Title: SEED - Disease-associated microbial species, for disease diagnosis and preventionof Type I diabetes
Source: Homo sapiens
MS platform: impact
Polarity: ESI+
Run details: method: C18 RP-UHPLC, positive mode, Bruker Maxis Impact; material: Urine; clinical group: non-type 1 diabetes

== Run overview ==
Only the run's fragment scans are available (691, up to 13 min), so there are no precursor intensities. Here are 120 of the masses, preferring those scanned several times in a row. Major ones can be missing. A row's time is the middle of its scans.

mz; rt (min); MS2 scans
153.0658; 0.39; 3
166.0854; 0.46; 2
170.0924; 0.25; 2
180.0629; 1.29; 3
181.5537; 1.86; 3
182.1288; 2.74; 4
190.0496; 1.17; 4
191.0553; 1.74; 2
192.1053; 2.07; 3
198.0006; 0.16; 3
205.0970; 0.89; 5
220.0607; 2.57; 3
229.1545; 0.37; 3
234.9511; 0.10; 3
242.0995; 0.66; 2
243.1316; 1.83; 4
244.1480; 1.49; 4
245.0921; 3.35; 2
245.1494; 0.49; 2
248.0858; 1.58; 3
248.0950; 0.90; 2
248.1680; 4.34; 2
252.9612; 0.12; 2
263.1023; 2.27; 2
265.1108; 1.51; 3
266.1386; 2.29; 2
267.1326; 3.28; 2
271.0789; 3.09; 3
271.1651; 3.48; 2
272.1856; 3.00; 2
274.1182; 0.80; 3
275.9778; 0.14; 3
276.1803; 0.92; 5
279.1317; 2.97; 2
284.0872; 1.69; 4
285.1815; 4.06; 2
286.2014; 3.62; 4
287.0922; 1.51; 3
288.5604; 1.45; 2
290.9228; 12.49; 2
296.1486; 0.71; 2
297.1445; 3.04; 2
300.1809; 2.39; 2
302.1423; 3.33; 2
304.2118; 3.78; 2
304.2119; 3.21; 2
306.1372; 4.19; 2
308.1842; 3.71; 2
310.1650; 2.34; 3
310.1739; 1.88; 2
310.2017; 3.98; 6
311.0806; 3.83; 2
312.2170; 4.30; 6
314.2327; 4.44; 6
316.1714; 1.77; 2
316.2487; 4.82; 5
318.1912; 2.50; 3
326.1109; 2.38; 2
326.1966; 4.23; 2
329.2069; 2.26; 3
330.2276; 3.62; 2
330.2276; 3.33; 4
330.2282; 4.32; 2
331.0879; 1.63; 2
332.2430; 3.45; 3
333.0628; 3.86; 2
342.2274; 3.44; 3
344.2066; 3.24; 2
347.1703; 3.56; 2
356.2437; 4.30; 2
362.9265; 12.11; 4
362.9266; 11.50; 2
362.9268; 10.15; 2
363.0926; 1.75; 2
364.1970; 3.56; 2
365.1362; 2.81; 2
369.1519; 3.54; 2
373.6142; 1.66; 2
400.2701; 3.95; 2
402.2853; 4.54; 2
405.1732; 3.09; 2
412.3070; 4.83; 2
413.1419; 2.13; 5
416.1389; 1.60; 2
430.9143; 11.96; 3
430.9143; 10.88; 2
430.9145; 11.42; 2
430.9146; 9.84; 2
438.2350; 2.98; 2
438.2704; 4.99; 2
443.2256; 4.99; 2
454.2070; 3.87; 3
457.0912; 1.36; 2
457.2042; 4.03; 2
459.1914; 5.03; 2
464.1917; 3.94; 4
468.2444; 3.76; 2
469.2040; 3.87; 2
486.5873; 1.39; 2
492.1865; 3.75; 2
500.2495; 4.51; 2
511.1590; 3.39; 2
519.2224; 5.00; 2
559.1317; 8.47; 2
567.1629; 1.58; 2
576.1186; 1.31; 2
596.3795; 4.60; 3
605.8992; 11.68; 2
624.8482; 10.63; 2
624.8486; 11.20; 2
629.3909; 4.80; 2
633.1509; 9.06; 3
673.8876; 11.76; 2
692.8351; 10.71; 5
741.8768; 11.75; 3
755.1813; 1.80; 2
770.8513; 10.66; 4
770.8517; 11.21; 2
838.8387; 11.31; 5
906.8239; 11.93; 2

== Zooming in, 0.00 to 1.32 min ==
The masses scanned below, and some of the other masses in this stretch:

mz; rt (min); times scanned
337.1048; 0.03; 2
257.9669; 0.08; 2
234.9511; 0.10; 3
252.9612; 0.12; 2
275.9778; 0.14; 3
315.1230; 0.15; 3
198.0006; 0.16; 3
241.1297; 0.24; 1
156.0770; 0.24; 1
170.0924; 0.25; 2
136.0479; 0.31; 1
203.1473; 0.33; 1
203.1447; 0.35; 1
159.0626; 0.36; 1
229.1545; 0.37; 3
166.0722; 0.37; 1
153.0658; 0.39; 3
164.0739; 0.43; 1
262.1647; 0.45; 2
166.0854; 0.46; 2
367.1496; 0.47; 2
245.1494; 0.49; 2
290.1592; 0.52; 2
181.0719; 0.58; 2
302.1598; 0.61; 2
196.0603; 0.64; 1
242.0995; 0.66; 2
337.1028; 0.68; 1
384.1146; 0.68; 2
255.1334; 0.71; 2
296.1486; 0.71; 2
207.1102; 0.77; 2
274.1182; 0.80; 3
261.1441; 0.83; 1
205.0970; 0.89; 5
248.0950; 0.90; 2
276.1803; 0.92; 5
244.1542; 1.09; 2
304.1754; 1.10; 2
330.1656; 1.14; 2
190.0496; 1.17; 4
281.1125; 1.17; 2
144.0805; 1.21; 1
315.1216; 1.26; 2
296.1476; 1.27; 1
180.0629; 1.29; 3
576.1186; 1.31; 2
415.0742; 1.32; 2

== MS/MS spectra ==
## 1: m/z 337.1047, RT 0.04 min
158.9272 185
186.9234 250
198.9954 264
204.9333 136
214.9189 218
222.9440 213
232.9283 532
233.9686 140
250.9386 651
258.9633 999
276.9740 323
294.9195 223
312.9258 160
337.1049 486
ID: Best ion formula, uncertain: C18H18NaO5+. This ion alone may not settle the call. Some main peaks are unassigned, so the spectrum may be mixed.

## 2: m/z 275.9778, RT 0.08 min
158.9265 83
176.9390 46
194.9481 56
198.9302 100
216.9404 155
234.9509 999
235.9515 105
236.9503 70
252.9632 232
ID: Reads as inorganic or metal-containing ion. Estimated probability 0.80.

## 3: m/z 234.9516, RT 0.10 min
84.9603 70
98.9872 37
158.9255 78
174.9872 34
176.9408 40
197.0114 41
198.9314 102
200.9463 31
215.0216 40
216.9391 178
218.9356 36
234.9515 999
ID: Reads as inorganic or metal-containing ion. Estimated probability 0.80.

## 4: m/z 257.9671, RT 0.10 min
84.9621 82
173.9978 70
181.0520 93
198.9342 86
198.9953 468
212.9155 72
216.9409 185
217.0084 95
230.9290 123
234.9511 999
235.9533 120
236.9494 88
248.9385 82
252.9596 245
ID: Reads as inorganic or metal-containing ion. Estimated probability 0.80.

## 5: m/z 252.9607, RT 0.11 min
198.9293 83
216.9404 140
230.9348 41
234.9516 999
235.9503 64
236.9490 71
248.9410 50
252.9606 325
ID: Reads as inorganic or metal-containing ion. Estimated probability 0.80.

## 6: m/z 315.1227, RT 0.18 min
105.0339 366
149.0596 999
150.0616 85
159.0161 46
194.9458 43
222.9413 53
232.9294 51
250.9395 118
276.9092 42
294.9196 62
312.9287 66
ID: Tentatively Diethylene glycol dibenzoate, O=C(OCCOCCOC(=O)c1ccccc1)c1ccccc1 (C18H18O5, [M+H]+). A better scan would help confirm this. Estimated probability 0.66.
Structure candidates for C18H18O5 [M+H]+, most likely first: Diethylene glycol dibenzoate, O=C(OCCOCCOC(=O)c1ccccc1)c1ccccc1: 66%; something else: 34%
Annotated peaks: 105.0339 C7H5O+; 149.0596 C9H9O2+

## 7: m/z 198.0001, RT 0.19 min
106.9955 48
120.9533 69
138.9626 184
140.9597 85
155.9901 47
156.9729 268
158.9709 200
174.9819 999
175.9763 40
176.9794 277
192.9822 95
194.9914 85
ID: Reads as inorganic or metal-containing ion. Estimated probability 0.80.

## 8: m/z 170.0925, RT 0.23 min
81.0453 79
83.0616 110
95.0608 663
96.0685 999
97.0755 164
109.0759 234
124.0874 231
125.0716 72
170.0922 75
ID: Composition C7H12N3O2+; not identified further. Estimated probability 1.00. Likely class: Carboxylic acids and derivatives.
Annotated peaks: 81.0453 C4H5N2+ loss of C3H7NO2; 95.0608 C5H7N2+ loss of C2H5NO2; 97.0755 C5H9N2+ loss of C2H3NO2; 109.0759 C6H9N2+ loss of CH3NO2; 124.0874 C6H10N3+ loss of CH2O2; 125.0716 C6H9N2O+ loss of CH3NO; 170.0922 C7H12N3O2+ (precursor)

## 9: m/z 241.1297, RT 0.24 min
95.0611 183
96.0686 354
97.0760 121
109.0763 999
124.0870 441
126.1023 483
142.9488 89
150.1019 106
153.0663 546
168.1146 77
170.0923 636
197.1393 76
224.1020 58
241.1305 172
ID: C10H16N4O3, seen as [M+H]+. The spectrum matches Anserine, Cn1cncc1CC(N=C(O)CCN)C(=O)O (MSI level 2).
Annotated peaks: 95.0611 C5H7N2+; 97.0760 C5H9N2+; 109.0763 C6H9N2+; 124.0870 C6H10N3+; 126.1023 C6H12N3+; 150.1019 C8H12N3+ loss of C2H5NO3; 153.0663 C7H9N2O2+ loss of C3H8N2O; 170.0923 C7H12N3O2+ loss of C3H5NO; 197.1393 C9H17N4O+ loss of CO2; 224.1020 C10H14N3O3+ loss of NH3; 241.1305 C10H17N4O3+ (precursor)

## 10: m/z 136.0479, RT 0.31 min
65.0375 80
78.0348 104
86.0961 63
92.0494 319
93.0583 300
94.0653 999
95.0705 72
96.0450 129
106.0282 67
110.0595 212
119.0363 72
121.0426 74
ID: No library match. Formula: undetermined.

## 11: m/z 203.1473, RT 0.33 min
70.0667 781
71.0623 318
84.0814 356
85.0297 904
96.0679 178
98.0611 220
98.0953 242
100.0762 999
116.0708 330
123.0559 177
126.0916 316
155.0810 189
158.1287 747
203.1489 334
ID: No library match. Formula: undetermined.

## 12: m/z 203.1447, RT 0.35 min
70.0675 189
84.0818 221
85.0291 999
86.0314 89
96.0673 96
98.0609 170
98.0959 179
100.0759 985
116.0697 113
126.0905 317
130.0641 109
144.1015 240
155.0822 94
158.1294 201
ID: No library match. Formula: undetermined.

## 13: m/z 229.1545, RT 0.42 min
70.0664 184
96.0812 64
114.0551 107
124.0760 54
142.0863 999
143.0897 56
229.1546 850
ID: Tentatively Tmap, CC(C(=O)N1CCCC1C(=O)[O-])[N+](C)(C)C (C11H21N2O3, [M]+). Estimated probability 0.69.
Structure candidates, most likely first: Tmap, CC(C(=O)N1CCCC1C(=O)[O-])[N+](C)(C)C as [M]+: 69%; C[N+](C)(C)CCC(=O)N1CCCC1C(=O)O as [M]+ (in silico): 3%; something else: 28%
Annotated peaks: 96.0812 C6H10N+; 114.0551 C5H8NO2+; 124.0760 C7H10NO+; 142.0863 C7H12NO2+ loss of C4H9NO; 229.1546 C11H21N2O3+ (precursor)

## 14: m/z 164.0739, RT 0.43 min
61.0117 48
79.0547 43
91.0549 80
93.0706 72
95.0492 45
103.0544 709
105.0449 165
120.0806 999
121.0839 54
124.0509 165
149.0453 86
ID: Best ion formula, uncertain: C6H14NO2S+. This spectrum alone may not be enough to confirm it. Some main peaks are unassigned, so the spectrum may be mixed.

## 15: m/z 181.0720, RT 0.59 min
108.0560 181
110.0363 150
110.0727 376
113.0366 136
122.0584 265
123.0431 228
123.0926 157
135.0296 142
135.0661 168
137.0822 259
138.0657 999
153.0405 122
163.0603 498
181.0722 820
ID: [M+H]+ of C7H8N4O2, probably Theobromine, Cn1cnc2c1c(=O)[nH]c(=O)n2C. Estimated probability 0.86.
Structure candidates for C7H8N4O2 [M+H]+, most likely first: Theobromine, Cn1cnc2c1c(=O)[nH]c(=O)n2C: 86%; something else: 14%
Annotated peaks: 108.0560 C5H6N3+ loss of C2H3NO2; 122.0584 C5H6N4+•; 135.0296 C5H3N4O+ loss of C2H6O; 135.0661 C6H7N4+ loss of CH2O2; 137.0822 C6H9N4+ loss of CO2; 138.0657 C6H8N3O+ loss of HNCO; 153.0405 C5H5N4O2+ loss of C2H4; 181.0722 C7H9N4O2+ (precursor)

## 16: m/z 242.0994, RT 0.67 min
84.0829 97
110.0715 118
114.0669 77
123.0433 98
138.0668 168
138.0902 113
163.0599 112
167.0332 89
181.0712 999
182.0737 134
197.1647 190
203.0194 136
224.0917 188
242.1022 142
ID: [M+Na]+ of C9H17NO5, probably pantothenic acid, CC(C)(CO)C(O)C(=O)NCCC(=O)O. This ion alone may not settle the call. Estimated probability 0.85.
Annotated peaks: 123.0433 C7H7O2+; 138.0668 C8H10O2+•; 163.0599 C6H11O5+ loss of C3H6NNa; 242.1022 C9H17NNaO5+ (precursor)

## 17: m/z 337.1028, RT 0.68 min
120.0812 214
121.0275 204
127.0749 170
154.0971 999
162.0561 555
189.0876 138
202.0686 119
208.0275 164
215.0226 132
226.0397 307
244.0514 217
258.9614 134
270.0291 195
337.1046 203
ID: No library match. Formula: undetermined. Small ions: 154.0971 C7H12N3O+, 120.0812 C8H10N+. Often a marker: 120.0812 (phenylalanine immonium); isomers are possible.

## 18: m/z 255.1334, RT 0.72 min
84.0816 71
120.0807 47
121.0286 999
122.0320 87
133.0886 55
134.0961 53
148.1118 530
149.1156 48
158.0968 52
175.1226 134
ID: Best ion formula, uncertain: C12H19N2O4+. A better scan would help confirm this. Estimated probability 0.76.
Annotated peaks: 84.0816 C5H10N+; 120.0807 C8H10N+; 121.0286 C7H5O2+; 134.0961 C9H12N+; 148.1118 C10H14N+; 158.0968 C11H12N+; 175.1226 C11H15N2+ loss of CH4O4

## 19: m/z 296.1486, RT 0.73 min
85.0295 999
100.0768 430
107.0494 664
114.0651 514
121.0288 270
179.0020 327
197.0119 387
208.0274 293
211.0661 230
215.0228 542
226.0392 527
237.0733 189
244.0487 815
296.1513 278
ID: Likely formula C15H21NO5 ([M+H]+, ion C15H22NO5+). Some main peaks are unassigned, so the spectrum may be mixed.

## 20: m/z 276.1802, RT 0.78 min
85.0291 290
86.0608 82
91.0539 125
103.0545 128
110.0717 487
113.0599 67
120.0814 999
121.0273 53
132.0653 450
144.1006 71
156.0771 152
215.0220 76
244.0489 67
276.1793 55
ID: Likely the lipid CAR 6:0;O (C13H25NO5, [M+H]+). Estimated probability 0.73.
Annotated peaks: 85.0291 C4H5O2+; 86.0608 C4H8NO+; 91.0539 C7H7+; 103.0545 C8H7+; 113.0599 C6H9O2+; 120.0814 C8H10N+; 132.0653 C5H10NO3+; 276.1793 C13H26NO5+ (precursor)

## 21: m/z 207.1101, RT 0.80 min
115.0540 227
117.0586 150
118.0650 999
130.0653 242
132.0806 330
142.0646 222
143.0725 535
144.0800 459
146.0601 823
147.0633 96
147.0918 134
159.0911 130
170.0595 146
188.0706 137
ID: Composition C9H16N2NaO2+; not identified further. This ion alone may not settle the call. Some main peaks are unassigned, so the spectrum may be mixed.

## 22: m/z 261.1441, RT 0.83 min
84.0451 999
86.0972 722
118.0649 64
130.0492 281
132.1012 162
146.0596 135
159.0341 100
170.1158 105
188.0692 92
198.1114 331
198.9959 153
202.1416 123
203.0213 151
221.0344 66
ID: Likely formula C11H20N2O5 ([M+H]+, ion C11H21N2O5+). Estimated probability 0.95.
Structure candidates for C11H20N2O5 [M+H]+, most likely first: gamma-Glutamylleucine, CC(C)CC(NC(=O)CCC(N)C(=O)O)C(=O)O: 10%; gamma-Glu-Ile, CCC(C)C(NC(=O)CCC(N)C(=O)O)C(=O)O: 6%; something else: 84%
Annotated peaks: 84.0451 C4H6NO+; 86.0972 C5H12N+; 118.0649 C8H8N+; 130.0492 C5H8NO3+; 132.1012 C6H14NO2+; 146.0596 C9H8NO+

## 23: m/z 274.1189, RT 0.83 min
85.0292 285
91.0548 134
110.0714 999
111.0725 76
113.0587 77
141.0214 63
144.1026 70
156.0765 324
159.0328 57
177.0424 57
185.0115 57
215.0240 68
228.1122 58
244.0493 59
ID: Likely formula C14H15N3O3 ([M+H]+, ion C14H16N3O3+). Estimated probability 0.89.
Structure candidates for C14H15N3O3 [M+H]+, most likely first: O=C(Cc1ccccc1)NC(Cc1cnc[nH]1)C(=O)O: 45%; something else: 55%
Annotated peaks: 85.0292 C4H5O2+; 91.0548 C7H7+; 110.0714 C5H8N3+; 156.0765 C6H10N3O2+; 228.1122 C13H14N3O+ loss of CH2O2

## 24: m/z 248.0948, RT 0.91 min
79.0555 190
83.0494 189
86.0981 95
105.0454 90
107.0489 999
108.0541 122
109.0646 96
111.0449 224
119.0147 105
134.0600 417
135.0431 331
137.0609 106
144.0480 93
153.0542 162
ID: Best ion formula, uncertain: C10H18NO4S+. A better scan would help confirm this. Estimated probability 0.78.
Annotated peaks: 83.0494 C5H7O+; 107.0489 C7H7O+; 109.0646 C7H9O+; 111.0449 C6H7O2+; 134.0600 C8H8NO+; 144.0480 C6H10NOS+; 153.0542 C8H9O3+

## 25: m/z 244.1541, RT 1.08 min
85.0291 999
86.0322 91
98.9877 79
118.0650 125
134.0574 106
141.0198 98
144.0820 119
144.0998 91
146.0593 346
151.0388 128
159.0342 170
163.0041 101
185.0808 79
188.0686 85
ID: Composition C12H22NO4+; not identified further. A better scan would help confirm this. Estimated probability 0.97.
Annotated peaks: 85.0291 C4H5O2+; 118.0650 C8H8N+; 146.0593 C9H8NO+; 185.0808 C9H13O4+ loss of C3H9N

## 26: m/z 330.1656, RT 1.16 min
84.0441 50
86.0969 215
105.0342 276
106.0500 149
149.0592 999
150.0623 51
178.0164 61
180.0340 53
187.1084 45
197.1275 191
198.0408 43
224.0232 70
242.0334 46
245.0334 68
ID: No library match. Formula: undetermined. Small ions: 106.0500 C3H8NO3+, 86.0969 C5H12N+, 84.0441 C4H6NO+. Often a marker: 86.0969 (leucine or isoleucine immonium); isomers are possible.

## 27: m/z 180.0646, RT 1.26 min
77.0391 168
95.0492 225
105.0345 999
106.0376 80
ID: Composition C9H10NO3+; not identified further. A better scan would help confirm this. Estimated probability 0.94.
Annotated peaks: 77.0391 C6H5+; 95.0492 C6H7O+ loss of C3H3NO2; 105.0345 C7H5O+ loss of C2H5NO2

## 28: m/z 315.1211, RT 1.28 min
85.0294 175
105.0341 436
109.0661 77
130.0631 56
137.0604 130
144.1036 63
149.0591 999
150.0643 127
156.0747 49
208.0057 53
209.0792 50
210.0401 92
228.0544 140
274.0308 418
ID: Tentatively Diethylene glycol dibenzoate, O=C(OCCOCCOC(=O)c1ccccc1)c1ccccc1 (C18H18O5, [M+H]+). Estimated probability 0.51.
Structure candidates for C18H18O5 [M+H]+, most likely first: Diethylene glycol dibenzoate, O=C(OCCOCCOC(=O)c1ccccc1)c1ccccc1: 51%; something else: 49%
Annotated peaks: 85.0294 C4H5O2+; 105.0341 C7H5O+; 137.0604 C8H9O2+; 149.0591 C9H9O2+

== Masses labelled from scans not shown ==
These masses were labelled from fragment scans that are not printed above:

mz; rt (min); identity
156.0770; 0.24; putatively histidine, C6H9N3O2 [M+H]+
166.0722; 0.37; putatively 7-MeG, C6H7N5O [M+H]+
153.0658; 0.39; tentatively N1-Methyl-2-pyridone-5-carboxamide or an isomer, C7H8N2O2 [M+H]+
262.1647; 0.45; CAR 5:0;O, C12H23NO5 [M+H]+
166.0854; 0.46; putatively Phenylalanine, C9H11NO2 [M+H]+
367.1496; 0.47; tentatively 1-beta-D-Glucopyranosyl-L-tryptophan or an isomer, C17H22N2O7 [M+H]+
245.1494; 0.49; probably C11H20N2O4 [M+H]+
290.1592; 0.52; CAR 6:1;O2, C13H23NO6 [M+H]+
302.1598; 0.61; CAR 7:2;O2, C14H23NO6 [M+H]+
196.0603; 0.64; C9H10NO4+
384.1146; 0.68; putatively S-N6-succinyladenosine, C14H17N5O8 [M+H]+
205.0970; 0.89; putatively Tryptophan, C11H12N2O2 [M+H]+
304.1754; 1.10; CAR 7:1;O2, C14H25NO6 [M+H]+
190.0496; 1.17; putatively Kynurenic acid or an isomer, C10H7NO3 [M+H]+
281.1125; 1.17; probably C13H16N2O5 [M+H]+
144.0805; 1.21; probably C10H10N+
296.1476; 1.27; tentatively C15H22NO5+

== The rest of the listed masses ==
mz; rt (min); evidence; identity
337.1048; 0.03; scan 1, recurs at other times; tentatively C18H18NaO5+ (the spectrum may be mixed) (perhaps background, or a peak's tail)
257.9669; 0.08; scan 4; probably an inorganic or metal-containing ion
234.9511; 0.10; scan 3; probably an inorganic or metal-containing ion
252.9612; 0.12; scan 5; probably an inorganic or metal-containing ion
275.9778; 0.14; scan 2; probably an inorganic or metal-containing ion
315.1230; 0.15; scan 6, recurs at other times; tentatively Diethylene glycol dibenzoate, C18H18O5 [M+H]+, usually a lab contaminant (perhaps background, or a peak's tail)
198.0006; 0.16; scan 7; probably an inorganic or metal-containing ion
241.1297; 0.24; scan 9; putatively Anserine, C10H16N4O3 [M+H]+
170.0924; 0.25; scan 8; C7H12N3O2+
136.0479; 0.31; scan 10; not assigned
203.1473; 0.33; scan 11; not assigned
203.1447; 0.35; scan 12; not assigned
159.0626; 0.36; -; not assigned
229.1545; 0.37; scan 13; tentatively Tmap, C11H21N2O3 [M]+
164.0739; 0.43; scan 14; tentatively C6H14NO2S+ (the spectrum may be mixed)
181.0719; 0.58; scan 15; likely Theobromine, C7H8N4O2 [M+H]+
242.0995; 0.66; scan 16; likely pantothenic acid, C9H17NO5 [M+Na]+
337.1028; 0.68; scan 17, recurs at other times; not assigned (perhaps background, or a peak's tail)
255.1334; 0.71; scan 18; tentatively C12H19N2O4+
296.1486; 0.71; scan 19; probably C15H21NO5 [M+H]+ (the spectrum may be mixed)
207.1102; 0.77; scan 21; probably C9H16N2NaO2+ (the spectrum may be mixed)
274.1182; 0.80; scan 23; probably C14H15N3O3 [M+H]+
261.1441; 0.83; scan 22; probably C11H20N2O5 [M+H]+
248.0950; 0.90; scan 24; tentatively C10H18NO4S+
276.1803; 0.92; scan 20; likely CAR 6:0;O, C13H25NO5 [M+H]+
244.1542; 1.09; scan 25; probably C12H22NO4+
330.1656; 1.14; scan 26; not assigned
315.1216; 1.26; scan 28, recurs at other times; tentatively Diethylene glycol dibenzoate, C18H18O5 [M+H]+, usually a lab contaminant (perhaps background, or a peak's tail)
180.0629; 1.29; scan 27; probably C9H10NO3+
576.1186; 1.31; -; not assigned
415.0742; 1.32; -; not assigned